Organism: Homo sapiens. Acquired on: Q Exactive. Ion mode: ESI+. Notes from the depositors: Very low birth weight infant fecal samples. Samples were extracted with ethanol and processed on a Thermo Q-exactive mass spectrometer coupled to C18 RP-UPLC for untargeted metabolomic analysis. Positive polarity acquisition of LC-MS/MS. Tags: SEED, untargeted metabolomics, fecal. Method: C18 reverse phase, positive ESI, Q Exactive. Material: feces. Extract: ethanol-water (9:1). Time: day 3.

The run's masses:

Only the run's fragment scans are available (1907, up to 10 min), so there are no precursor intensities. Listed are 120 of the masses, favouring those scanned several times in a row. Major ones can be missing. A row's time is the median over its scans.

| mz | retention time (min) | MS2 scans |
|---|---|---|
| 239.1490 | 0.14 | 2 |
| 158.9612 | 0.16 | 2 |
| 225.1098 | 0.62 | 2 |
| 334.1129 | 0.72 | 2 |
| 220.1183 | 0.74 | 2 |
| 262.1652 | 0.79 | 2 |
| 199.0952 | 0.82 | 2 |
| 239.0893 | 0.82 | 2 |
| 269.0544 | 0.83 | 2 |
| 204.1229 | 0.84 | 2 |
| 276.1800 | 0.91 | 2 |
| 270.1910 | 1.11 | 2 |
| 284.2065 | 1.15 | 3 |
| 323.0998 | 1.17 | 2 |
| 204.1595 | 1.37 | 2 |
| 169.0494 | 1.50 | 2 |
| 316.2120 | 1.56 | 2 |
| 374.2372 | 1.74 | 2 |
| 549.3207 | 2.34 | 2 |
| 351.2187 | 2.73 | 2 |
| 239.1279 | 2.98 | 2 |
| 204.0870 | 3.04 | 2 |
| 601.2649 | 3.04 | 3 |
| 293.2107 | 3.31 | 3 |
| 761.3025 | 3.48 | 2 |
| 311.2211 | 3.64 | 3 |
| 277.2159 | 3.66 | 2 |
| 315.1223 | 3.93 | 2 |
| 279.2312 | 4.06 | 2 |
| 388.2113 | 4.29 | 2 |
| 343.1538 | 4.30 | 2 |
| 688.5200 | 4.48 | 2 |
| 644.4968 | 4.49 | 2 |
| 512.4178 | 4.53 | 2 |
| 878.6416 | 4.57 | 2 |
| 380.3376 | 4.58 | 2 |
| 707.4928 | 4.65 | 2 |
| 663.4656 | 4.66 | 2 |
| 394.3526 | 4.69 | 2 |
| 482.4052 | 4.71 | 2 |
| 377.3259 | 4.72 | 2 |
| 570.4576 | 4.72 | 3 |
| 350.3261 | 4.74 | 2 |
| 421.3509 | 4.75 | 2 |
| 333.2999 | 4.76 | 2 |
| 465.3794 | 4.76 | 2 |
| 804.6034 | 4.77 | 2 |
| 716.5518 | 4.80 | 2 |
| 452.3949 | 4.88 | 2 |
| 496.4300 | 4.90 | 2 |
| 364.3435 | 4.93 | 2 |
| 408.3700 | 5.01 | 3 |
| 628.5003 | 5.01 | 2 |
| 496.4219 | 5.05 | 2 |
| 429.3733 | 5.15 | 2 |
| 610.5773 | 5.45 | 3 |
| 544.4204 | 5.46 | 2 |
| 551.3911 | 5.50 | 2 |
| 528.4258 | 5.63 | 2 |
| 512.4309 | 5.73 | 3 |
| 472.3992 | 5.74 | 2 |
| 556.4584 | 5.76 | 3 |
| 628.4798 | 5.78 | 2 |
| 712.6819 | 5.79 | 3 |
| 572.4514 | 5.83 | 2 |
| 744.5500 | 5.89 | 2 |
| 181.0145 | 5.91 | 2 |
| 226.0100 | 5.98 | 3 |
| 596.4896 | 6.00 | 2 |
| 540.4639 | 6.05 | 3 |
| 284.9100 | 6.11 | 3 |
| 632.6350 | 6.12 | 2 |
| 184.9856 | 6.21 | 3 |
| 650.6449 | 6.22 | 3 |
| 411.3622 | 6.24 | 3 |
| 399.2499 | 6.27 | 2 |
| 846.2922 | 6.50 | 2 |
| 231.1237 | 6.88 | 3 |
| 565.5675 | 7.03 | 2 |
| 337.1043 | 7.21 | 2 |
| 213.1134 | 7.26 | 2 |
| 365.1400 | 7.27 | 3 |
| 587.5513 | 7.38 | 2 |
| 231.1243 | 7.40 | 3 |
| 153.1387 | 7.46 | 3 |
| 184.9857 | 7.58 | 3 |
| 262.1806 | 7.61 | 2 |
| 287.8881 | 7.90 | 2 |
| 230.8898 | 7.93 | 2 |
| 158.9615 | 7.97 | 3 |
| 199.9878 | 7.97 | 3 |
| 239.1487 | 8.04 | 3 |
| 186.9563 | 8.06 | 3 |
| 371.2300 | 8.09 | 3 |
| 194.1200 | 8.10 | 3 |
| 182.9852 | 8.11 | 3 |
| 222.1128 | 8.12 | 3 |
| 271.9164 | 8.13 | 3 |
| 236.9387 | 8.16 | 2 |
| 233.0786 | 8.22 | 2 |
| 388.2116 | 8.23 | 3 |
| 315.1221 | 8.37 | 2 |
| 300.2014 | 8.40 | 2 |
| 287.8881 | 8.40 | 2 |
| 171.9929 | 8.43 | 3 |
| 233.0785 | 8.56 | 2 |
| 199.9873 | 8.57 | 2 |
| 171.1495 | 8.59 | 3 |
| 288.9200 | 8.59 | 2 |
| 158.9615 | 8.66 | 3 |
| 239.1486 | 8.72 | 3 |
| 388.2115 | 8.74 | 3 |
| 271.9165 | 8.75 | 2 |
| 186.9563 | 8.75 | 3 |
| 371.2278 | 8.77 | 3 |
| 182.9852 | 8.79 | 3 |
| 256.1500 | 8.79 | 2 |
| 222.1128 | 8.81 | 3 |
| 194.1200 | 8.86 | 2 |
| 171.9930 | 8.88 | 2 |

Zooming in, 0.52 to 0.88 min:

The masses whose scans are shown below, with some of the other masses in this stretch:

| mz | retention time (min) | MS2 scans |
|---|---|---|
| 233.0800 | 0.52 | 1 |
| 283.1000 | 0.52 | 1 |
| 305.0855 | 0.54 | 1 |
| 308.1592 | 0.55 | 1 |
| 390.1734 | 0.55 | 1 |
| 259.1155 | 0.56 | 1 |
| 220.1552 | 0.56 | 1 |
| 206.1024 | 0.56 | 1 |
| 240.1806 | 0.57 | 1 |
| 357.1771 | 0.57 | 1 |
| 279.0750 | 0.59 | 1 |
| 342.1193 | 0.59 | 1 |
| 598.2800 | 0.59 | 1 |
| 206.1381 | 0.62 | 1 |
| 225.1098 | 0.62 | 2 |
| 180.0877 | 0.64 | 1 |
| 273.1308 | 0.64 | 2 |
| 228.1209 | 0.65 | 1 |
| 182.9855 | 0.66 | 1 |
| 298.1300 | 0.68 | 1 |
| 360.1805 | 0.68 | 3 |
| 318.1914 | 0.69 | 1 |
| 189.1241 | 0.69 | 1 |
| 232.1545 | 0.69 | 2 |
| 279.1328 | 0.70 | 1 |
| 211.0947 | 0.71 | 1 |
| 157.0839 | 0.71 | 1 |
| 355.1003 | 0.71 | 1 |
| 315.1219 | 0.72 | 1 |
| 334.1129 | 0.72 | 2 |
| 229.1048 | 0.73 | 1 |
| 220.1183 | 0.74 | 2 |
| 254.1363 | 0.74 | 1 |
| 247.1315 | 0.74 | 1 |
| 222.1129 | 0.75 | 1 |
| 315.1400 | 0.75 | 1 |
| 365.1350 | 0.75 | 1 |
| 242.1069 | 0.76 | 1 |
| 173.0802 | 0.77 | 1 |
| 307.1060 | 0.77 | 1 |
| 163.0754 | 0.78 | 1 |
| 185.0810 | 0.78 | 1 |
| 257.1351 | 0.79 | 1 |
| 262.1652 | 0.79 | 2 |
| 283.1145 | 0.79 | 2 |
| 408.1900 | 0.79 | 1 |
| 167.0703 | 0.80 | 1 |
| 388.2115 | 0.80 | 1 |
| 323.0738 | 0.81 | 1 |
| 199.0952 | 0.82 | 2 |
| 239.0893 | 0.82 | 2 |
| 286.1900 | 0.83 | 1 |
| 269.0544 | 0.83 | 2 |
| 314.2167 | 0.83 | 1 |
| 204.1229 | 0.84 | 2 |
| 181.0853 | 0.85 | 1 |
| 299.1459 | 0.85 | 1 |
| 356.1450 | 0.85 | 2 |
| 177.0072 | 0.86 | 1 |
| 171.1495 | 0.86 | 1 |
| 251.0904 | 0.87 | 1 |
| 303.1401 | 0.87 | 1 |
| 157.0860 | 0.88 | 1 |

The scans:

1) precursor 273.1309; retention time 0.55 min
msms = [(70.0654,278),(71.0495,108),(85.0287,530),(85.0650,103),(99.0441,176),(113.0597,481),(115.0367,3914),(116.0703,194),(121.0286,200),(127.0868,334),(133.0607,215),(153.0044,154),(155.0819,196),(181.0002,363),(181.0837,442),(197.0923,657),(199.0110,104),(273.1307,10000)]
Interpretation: Best ion formula, uncertain: C11H22NaO6+. Estimated probability 0.69.
Peak formulas, by exact mass:
  85.0287: C4H5O2+
  99.0441: C5H7O2+
  113.0597: C6H9O2+
  115.0367: C3H8NaO3+
  121.0286: C7H5O2+
  181.0837: C8H14NaO3+ loss of C3H8O3
  273.1307: precursor

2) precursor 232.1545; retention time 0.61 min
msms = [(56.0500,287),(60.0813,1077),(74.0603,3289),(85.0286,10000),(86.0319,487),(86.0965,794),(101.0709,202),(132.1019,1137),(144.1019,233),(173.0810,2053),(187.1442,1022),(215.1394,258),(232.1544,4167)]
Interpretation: Level 3: CAR 4:0 | C11H21NO4 | [M+H]+. Branching and the place of the chain on the backbone are not determined.
Peak formulas, by exact mass:
  60.0813: C3H10N+
  74.0603: C3H8NO+
  85.0286: C4H5O2+
  86.0965: C5H12N+
  132.1019: C6H14NO2+
  173.0810: C8H13O4+ loss of C3H9N
  232.1544: precursor

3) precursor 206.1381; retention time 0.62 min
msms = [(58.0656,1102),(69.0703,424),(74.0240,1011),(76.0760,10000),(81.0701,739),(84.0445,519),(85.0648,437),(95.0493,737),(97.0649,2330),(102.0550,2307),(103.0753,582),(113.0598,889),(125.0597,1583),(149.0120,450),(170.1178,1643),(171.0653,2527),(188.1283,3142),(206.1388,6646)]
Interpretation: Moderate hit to Dexpanthenol, CC(C)(CO)C(O)C(=O)NCCCO; C9H19NO4 as [M+H]+. The formula is firmer than the structure. Class: Lipids and lipid-like molecules > Fatty Acyls.
Peak formulas, by exact mass:
  58.0656: C3H8N+
  69.0703: C5H9+
  74.0240: C2H4NO2+
  76.0760: C3H10NO+
  84.0445: C4H6NO+
  85.0648: C5H9O+
  95.0493: C6H7O+
  102.0550: C4H8NO2+
  103.0753: C5H11O2+
  113.0598: C6H9O2+
  170.1178: C9H16NO2+ loss of 2 H2O
  188.1283: C9H18NO3+ loss of H2O
  206.1388: precursor

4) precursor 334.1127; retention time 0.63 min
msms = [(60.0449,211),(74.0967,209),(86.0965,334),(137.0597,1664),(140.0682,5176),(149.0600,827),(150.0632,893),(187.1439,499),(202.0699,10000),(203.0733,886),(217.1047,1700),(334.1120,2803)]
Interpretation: Ion C12H17N5NaO5+, likely [M+Na]+ of C12H17N5O5; structure open. This scan alone may not settle the call. Estimated probability 0.85.
Peak formulas, by exact mass:
  137.0597: C8H9O2+
  140.0682: C5H11NNaO2+
  149.0600: C9H9O2+
  202.0699: C7H9N5NaO+
  217.1047: C9H14N4NaO+
  334.1120: precursor

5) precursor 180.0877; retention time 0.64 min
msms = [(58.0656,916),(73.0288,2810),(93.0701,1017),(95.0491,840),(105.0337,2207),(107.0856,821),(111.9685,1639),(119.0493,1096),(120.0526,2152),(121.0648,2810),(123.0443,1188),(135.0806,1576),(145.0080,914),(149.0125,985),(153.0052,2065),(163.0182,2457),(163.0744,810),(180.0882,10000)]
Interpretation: Best ion formula, uncertain: C7H10N5O+. This scan alone may not settle the call.

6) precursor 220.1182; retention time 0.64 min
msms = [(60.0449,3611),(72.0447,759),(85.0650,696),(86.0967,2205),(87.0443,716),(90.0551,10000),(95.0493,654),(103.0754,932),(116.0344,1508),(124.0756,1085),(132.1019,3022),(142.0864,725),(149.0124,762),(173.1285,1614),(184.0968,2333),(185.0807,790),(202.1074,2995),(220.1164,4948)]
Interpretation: Level 3: C9H17NO5 | [M+H]+ | pantothenic acid or isomer | CC(C)(CO)C(O)C(=O)NCCC(=O)O.
Peak formulas, by exact mass:
  72.0447: C3H6NO+
  85.0650: C5H9O+
  86.0967: C5H12N+
  90.0551: C3H8NO2+
  95.0493: C6H7O+
  103.0754: C5H11O2+
  116.0344: C4H6NO3+
  124.0756: C7H10NO+
  142.0864: C7H12NO2+ loss of C2H6O3
  184.0968: C9H14NO3+ loss of 2 H2O
  202.1074: C9H16NO4+ loss of H2O
  220.1164: precursor

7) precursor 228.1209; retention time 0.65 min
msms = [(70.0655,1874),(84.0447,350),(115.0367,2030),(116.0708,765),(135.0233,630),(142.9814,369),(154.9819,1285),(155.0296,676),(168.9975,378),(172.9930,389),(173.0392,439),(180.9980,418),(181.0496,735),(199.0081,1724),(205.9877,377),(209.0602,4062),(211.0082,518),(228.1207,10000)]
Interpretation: Elutes with scan 3, and the two masses fit one molecule, C9H19NO4, as [M+H]+ there and [M+Na]+ here. So this ion is probably C9H19NNaO4+.

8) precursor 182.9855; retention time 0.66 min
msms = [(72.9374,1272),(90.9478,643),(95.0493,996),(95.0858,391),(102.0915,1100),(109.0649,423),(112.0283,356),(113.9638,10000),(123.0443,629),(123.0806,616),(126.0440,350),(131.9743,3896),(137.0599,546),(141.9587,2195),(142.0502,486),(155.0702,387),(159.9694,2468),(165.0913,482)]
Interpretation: Likely iron adduct ion: FeC5H7N2O2+. This scan alone may not settle the call. Estimated probability 0.92.

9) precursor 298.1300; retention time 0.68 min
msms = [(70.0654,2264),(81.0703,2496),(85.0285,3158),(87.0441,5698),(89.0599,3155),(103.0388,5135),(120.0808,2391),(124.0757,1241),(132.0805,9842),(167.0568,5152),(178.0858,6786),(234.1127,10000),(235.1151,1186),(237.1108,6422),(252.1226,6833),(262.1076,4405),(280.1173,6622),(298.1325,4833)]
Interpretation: Ion C14H20NO6+, likely [M+H]+ of C14H19NO6; structure open. Estimated probability 0.74.
Peak formulas, by exact mass:
  70.0654: C4H8N+
  81.0703: C6H9+
  85.0285: C4H5O2+
  87.0441: C4H7O2+
  89.0599: C4H9O2+
  103.0388: C4H7O3+
  120.0808: C8H10N+
  124.0757: C7H10NO+
  132.0805: C9H10N+
  167.0568: C8H9NO3+•
  178.0858: C10H12NO2+
  234.1127: C13H16NO3+ loss of CH2O2 + H2O
  237.1108: C13H17O4+ loss of CH3NO2
  252.1226: C13H18NO4+ loss of CH2O2
  262.1076: C14H16NO4+ loss of 2 H2O
  280.1173: C14H18NO5+ loss of H2O
Possible structures for C14H19NO6 [M+H]+ (probability):
  O=C(O)C(Cc1ccccc1)NCC(=O)C(O)C(O)CO (7%)
  O=C(O)C(Cc1ccccc1)NCC1(O)OCC(O)C1O (5%)
  none of these (88%)

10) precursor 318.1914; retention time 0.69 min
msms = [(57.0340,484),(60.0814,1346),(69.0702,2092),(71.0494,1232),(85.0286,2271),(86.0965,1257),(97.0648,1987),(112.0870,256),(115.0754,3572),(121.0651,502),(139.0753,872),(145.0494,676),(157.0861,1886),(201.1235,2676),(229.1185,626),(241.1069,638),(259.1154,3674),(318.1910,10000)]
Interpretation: Fragments are those of a acylcarnitine. Mass fits CAR 8:1;O2, C15H27NO6, as [M+H]+. The places of the oxygens and of any double bond are not determined.
Peak formulas, by exact mass:
  57.0340: C3H5O+
  60.0814: C3H10N+
  69.0702: C5H9+
  71.0494: C4H7O+
  85.0286: C4H5O2+
  86.0965: C5H12N+
  97.0648: C6H9O+
  115.0754: C6H11O2+
  121.0651: C8H9O+
  139.0753: C8H11O2+
  145.0494: C6H9O4+
  157.0861: C8H13O3+
  241.1069: C12H17O5+
  318.1910: precursor

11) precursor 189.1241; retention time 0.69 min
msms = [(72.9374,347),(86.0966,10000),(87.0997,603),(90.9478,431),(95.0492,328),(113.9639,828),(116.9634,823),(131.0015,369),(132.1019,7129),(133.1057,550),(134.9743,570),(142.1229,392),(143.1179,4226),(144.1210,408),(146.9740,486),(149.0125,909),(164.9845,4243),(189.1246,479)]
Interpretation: Ion C8H17N2O3+, likely [M+H]+ of C8H16N2O3; structure open. This scan alone may not settle the call. Estimated probability 0.90.
Peak formulas, by exact mass:
  86.0966: C5H12N+
  132.1019: C6H14NO2+ loss of C2H3NO
  143.1179: C7H15N2O+ loss of CH2O2
  189.1246: precursor
Possible structures for C8H16N2O3 [M+H]+ (probability):
  Gly-Ile, CCC(C)C(NC(=O)CN)C(=O)O (29%)
  Gly-Leu, CC(C)CC(NC(=O)CN)C(=O)O (10%)
  none of these (61%)

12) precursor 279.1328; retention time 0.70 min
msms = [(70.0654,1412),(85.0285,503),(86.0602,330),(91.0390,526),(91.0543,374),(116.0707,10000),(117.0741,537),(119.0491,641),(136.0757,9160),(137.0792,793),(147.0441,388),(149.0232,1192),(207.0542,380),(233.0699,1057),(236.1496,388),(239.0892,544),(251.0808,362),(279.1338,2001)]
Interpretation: tyrosyl-proline, C14H18N2O4, [M+H]+, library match (level 2). SMILES NC(Cc1ccc(O)cc1)C(=O)N1CCCC1C(=O)O A positional isomer or stereoisomer could give the same spectrum. Compound class: Organic acids and derivatives > Carboxylic acids and derivatives.
Peak formulas, by exact mass:
  70.0654: C4H8N+ pyrrolinium (proline/pyrrolidine immonium)
  85.0285: C4H5O2+
  91.0543: C7H7+ benzyl/tropylium
  116.0707: C5H10NO2+ (*N1CCCC1C(=O)O)
  119.0491: C8H7O+
  136.0757: C8H10NO+ tyrosine immonium
  147.0441: C9H7O2+
  149.0232: C8H5O3+
  279.1338: precursor

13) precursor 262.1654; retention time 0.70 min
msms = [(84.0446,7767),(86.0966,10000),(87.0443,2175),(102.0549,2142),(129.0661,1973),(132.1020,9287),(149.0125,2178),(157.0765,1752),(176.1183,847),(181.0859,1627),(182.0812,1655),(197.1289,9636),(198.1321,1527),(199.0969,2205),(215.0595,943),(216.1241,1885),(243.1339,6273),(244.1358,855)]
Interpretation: Best ion formula, uncertain: C12H24NO5+. This scan alone may not settle the call. Estimated probability 0.82.
Peak formulas, by exact mass:
  84.0446: C4H6NO+
  86.0966: C5H12N+
  87.0443: C4H7O2+
  102.0549: C4H8NO2+
  132.1020: C6H14NO2+
  181.0859: C10H13O3+
  182.0812: C9H12NO3+
  199.0969: C10H15O4+
  216.1241: C10H18NO4+ loss of C2H6O

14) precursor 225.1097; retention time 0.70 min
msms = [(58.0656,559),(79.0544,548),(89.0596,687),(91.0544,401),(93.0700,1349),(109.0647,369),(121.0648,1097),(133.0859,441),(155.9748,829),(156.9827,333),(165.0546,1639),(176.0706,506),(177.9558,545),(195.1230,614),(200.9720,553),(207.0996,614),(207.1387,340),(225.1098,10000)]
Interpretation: Ion C10H18NaO4+, likely [M+Na]+ of C10H18O4; structure open. Estimated probability 0.80.
Peak formulas, by exact mass:
  79.0544: C6H7+
  89.0596: C4H9O2+
  91.0544: C7H7+
  93.0700: C7H9+
  109.0647: C7H9O+
  121.0648: C8H9O+
  133.0859: C6H13O3+ loss of C4H5NaO
  207.0996: C10H16NaO3+ loss of H2O
  225.1098: precursor
Possible structures for C10H18O4 [M+Na]+ (probability):
  Sebacic acid, O=C(O)CCCCCCCCC(=O)O (12%)
  none of these (88%)

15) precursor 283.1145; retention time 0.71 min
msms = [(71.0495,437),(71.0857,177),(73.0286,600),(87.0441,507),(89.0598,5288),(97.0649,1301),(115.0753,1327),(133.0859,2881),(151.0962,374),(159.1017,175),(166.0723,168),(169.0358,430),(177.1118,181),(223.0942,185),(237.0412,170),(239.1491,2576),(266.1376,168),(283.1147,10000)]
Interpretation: Best ion formula, uncertain: C12H20NaO6+. Estimated probability 0.52.
Peak formulas, by exact mass:
  71.0495: C4H7O+
  73.0286: C3H5O2+
  87.0441: C4H7O2+
  89.0598: C4H9O2+
  97.0649: C6H9O+
  115.0753: C6H11O2+
  133.0859: C6H13O3+
  151.0962: C6H15O4+
  283.1147: precursor

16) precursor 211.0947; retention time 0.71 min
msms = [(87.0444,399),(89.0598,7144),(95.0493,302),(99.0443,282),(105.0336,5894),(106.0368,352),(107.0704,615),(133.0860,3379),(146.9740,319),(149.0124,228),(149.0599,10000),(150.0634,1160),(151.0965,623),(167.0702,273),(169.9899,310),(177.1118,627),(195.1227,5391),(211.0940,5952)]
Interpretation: Best ion formula, uncertain: C9H16NaO4+. Another ion of the same compound would help confirm this.

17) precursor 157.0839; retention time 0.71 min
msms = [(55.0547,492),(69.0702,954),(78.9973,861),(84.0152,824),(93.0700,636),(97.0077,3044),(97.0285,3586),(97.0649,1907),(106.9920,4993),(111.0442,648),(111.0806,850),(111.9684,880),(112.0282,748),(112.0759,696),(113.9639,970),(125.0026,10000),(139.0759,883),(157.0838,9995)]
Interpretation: Best ion formula, uncertain: C6H14NaO3+. Some main peaks are unassigned, so the spectrum may be mixed.

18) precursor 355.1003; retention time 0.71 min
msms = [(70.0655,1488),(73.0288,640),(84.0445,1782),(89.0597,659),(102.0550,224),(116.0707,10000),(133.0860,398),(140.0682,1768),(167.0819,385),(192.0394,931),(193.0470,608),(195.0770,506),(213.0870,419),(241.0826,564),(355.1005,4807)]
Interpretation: Fragments with one fitting formula: 116.0707 C5H10NO2+, 89.0597 C4H9O2+, 84.0445 C4H6NO+, 73.0288 C3H5O2+, 70.0655 C4H8N+. Commonly read as 84.0445 (glutamate or glutamine fragment), though other structures fit.

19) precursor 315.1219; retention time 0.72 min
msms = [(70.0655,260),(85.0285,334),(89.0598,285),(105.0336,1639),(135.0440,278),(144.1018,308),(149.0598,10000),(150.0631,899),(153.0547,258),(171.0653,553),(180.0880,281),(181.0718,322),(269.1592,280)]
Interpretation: [M+H]+ of C18H18O5, probably Diethylene glycol dibenzoate, O=C(OCCOCCOC(=O)c1ccccc1)c1ccccc1. Estimated probability 0.82.
Peak formulas, by exact mass:
  105.0336: C7H5O+ benzoyl
  149.0598: C9H9O2+ (*CCOC(=O)c1ccccc1)
  171.0653: C8H11O4+
Possible structures for C18H18O5 [M+H]+ (probability):
  Diethylene glycol dibenzoate, O=C(OCCOCCOC(=O)c1ccccc1)c1ccccc1 (82%)
  none of these (18%)

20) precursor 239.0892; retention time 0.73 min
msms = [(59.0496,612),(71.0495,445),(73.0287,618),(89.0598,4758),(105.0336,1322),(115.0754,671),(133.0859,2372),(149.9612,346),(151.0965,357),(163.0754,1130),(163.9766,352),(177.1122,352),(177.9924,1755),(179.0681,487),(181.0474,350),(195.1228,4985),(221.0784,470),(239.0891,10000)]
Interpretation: Best ion formula, uncertain: C10H16NaO5+. This scan alone may not settle the call. Estimated probability 0.75.
Peak formulas, by exact mass:
  59.0496: C3H7O+
  71.0495: C4H7O+
  73.0287: C3H5O2+
  89.0598: C4H9O2+
  105.0336: C7H5O+
  115.0754: C6H11O2+
  133.0859: C6H13O3+
  151.0965: C6H15O4+ loss of C4HNaO
  163.0754: C10H11O2+
  179.0681: C8H12NaO3+ loss of C2H4O2
  181.0474: C7H10NaO4+ loss of C3H6O
  221.0784: C10H14NaO4+ loss of H2O
  239.0891: precursor

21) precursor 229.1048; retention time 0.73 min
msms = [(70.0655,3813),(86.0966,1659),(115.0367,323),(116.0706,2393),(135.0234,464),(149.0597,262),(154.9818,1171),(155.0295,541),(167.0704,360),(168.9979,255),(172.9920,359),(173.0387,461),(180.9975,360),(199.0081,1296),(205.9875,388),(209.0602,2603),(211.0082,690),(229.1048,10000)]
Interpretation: Fragments with one fitting formula: 86.0966 C5H12N+, 70.0655 C4H8N+. Commonly read as 86.0966 (leucine or isoleucine immonium), 70.0655 (proline immonium), though other structures fit.

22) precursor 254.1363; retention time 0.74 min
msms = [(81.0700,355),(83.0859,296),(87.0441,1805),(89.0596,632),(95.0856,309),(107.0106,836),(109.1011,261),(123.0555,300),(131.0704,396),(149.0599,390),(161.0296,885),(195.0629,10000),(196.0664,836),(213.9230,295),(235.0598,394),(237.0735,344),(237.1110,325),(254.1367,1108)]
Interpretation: Appears at about the same time as scan 2, and the two masses fit one molecule, C11H21NO4, as [M+H]+ there and [M+Na]+ here. That would make the ion C11H21NNaO4+.
Peak formulas, by exact mass:
  87.0441: C4H7O2+
  89.0596: C4H9O2+
  107.0106: C4H4NaO2+
  195.0629: C8H12NaO4+ loss of C3H9N
  254.1367: precursor

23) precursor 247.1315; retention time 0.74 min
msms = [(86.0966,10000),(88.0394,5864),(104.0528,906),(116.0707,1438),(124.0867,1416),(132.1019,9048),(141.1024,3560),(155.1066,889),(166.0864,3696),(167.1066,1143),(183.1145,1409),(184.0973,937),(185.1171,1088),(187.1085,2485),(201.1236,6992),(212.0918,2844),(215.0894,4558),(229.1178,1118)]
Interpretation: Precursor loses CH2O2 + H2O to 183.1145. Fragments with one fitting formula: 86.0966 C5H12N+. Commonly read as 86.0966 (leucine or isoleucine immonium), though other structures fit.

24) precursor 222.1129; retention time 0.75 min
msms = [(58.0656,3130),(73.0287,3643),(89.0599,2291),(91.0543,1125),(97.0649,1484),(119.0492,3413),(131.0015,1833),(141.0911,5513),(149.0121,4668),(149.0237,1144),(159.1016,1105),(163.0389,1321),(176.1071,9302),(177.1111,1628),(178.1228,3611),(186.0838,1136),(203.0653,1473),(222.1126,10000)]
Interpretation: Ion C12H16NO3+, likely [M+H]+ of C12H15NO3; structure open. Estimated probability 0.88.
Peak formulas, by exact mass:
  58.0656: C3H8N+
  73.0287: C3H5O2+
  91.0543: C7H7+
  97.0649: C6H9O+
  119.0492: C8H7O+
  141.0911: C8H13O2+ loss of C4H3NO
  149.0237: C8H5O3+ loss of C4H11N
  163.0389: C9H7O3+ loss of C3H9N
  176.1071: C11H14NO+ loss of CH2O2
  178.1228: C11H16NO+ loss of CO2
  222.1126: precursor

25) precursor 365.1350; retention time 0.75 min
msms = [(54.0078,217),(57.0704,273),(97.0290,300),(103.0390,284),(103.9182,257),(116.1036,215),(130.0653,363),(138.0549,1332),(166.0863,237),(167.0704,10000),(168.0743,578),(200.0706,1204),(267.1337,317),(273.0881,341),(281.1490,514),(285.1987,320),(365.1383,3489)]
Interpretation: Best ion formula, uncertain: C20H22NaO5+. Another ion of the same compound would help confirm this. Estimated probability 0.85.
Peak formulas, by exact mass:
  167.0704: C9H11O3+
  365.1383: precursor

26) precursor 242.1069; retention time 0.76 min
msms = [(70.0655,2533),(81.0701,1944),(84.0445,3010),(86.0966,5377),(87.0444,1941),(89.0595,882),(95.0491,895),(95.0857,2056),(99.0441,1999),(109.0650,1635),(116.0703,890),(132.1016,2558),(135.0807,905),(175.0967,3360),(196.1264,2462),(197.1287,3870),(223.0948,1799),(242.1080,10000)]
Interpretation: Fragments with one fitting formula: 95.0857 C7H11+, 89.0595 C4H9O2+, 86.0966 C5H12N+, 84.0445 C4H6NO+, 81.0701 C6H9+, 70.0655 C4H8N+. Commonly read as 89.0595 (polyethylene glycol unit), 86.0966 (leucine or isoleucine immonium), 84.0445 (glutamate or glutamine fragment), though other structures fit.

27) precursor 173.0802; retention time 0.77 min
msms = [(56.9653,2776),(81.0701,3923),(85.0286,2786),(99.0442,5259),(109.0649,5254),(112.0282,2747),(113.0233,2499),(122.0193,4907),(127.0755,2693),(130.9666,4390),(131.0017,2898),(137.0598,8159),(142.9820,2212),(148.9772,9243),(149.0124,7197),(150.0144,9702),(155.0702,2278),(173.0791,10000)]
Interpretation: Precursor loses H2O to 155.0702, 2 H2O to 137.0598, CH2O2 to 127.0755, CH2O2 + H2O to 109.0649. Fragments with one fitting formula: 113.0233 C5H5O3+, 85.0286 C4H5O2+, 81.0701 C6H9+.

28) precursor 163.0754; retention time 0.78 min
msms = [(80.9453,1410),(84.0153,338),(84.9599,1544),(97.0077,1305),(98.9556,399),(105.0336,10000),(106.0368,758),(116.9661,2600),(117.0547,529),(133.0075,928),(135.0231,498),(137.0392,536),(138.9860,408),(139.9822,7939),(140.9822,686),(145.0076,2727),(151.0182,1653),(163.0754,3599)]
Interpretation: Ion formula C10H11O2+; adduct and structure open.

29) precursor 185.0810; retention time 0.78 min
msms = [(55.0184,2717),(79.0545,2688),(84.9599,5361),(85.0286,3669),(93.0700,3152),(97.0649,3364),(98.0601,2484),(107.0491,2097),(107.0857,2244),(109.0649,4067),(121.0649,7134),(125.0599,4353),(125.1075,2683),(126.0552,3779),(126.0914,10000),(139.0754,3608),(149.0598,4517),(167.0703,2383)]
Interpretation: Ion formula C9H13O4+; adduct and structure open. Estimated probability 0.95.
Peak formulas, by exact mass:
  55.0184: C3H3O+
  79.0545: C6H7+
  85.0286: C4H5O2+
  93.0700: C7H9+ loss of C2H4O4
  97.0649: C6H9O+ loss of C3H4O3
  107.0491: C7H7O+ loss of C2H6O3
  107.0857: C8H11+ loss of CH2O4
  109.0649: C7H9O+ loss of C2H4O3
  121.0649: C8H9O+ loss of CH2O2 + H2O
  125.0599: C7H9O2+ loss of C2H4O2
  139.0754: C8H11O2+ loss of CH2O2
  149.0598: C9H9O2+ loss of 2 H2O
  167.0703: C9H11O3+ loss of H2O

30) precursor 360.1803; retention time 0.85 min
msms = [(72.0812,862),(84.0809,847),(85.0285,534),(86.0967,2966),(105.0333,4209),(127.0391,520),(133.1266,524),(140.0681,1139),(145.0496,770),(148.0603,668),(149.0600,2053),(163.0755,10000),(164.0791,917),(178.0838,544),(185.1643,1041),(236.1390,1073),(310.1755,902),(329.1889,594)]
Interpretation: Ion formula C20H26NO5+; adduct and structure open. Estimated probability 1.00.
Peak formulas, by exact mass:
  85.0285: C4H5O2+
  105.0333: C7H5O+
  127.0391: C6H7O3+
  145.0496: C6H9O4+
  149.0600: C9H9O2+
  163.0755: C10H11O2+

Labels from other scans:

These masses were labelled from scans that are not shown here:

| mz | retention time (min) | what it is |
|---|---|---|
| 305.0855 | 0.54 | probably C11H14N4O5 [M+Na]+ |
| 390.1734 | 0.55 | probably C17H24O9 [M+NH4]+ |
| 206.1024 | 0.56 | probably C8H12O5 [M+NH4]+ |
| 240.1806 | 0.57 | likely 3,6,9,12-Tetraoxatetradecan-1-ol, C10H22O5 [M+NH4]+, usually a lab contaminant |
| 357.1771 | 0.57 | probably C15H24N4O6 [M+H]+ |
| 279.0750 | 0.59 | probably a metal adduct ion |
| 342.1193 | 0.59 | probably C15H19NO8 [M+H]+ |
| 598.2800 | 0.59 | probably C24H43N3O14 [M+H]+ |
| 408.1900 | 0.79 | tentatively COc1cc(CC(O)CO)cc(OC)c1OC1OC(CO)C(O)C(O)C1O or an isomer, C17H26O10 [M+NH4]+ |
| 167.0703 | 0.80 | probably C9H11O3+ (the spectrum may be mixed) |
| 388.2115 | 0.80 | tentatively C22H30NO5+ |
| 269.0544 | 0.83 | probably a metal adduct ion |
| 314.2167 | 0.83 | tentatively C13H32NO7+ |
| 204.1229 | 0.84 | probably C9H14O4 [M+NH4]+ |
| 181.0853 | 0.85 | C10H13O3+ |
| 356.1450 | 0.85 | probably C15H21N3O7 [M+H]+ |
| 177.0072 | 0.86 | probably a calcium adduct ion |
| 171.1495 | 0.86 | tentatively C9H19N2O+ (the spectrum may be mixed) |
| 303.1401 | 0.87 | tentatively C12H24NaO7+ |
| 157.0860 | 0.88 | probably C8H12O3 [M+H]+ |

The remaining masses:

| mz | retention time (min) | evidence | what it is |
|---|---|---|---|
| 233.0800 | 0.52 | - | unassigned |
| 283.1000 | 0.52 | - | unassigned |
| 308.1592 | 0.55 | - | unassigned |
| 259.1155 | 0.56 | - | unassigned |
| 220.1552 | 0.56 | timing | probably [M+NH4]+ of the molecule that gives 225.1098 (C10H18O4) |
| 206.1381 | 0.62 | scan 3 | tentatively Dexpanthenol or an isomer, C9H19NO4 [M+H]+ |
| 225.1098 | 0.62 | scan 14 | probably C10H18O4 [M+Na]+ |
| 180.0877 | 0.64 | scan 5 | tentatively C7H10N5O+ |
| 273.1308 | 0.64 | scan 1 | tentatively C11H22NaO6+ |
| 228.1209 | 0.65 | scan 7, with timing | probably [M+Na]+ of the molecule that gives 206.1381 (tentatively Dexpanthenol or an isomer) |
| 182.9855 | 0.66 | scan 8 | probably an iron adduct ion |
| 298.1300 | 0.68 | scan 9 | probably C14H19NO6 [M+H]+ |
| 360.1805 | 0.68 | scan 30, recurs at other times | C20H26NO5+ (perhaps background, or a peak's tail) |
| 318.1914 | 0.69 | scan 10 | CAR 8:1;O2, C15H27NO6 [M+H]+ |
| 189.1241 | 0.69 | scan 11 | probably C8H16N2O3 [M+H]+ |
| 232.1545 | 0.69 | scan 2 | CAR 4:0, C11H21NO4 [M+H]+ |
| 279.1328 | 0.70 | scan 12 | putatively tyrosyl-proline, C14H18N2O4 [M+H]+ |
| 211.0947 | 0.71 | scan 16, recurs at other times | tentatively C9H16NaO4+ (perhaps background, or a peak's tail) |
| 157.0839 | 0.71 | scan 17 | tentatively C6H14NaO3+ (the spectrum may be mixed) |
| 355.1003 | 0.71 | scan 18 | unassigned |
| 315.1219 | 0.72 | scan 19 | likely Diethylene glycol dibenzoate, C18H18O5 [M+H]+, usually a lab contaminant |
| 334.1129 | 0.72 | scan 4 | probably C12H17N5O5 [M+Na]+ |
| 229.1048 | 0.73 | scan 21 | unassigned |
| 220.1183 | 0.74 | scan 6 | tentatively pantothenic acid or an isomer, C9H17NO5 [M+H]+ |
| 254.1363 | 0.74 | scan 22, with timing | probably [M+Na]+ of the molecule that gives 232.1545 (CAR 4:0) |
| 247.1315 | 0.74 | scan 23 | unassigned |
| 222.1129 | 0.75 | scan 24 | probably C12H15NO3 [M+H]+ |
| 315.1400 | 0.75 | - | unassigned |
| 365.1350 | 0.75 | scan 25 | tentatively C20H22NaO5+ |
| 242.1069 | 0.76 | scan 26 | unassigned |
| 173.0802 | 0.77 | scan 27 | unassigned |
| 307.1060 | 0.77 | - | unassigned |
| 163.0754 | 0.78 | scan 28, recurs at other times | probably C10H11O2+ (perhaps background, or a peak's tail) |
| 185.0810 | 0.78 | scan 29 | C9H13O4+ |
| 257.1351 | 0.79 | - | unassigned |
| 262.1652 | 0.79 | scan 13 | tentatively C12H24NO5+ |
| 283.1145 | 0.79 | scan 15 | tentatively C12H20NaO6+ |
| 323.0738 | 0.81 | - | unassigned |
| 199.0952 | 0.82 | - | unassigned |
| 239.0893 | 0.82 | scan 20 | tentatively C10H16NaO5+ |
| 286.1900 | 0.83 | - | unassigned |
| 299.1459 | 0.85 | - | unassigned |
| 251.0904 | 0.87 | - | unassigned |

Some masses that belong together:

- At 0.62 min, 2 masses probably come from one molecule, tentatively Dexpanthenol or an isomer (C9H19NO4): 206.1381 [M+H]+ and 228.1209 [M+Na]+.
- At 0.62 min, 2 masses probably come from one molecule, C10H18O4: 225.1098 [M+Na]+ and 220.1552 [M+NH4]+.
- At 0.69 min, 2 masses probably come from one molecule, CAR 4:0 (C11H21NO4): 232.1545 [M+H]+ and 254.1363 [M+Na]+.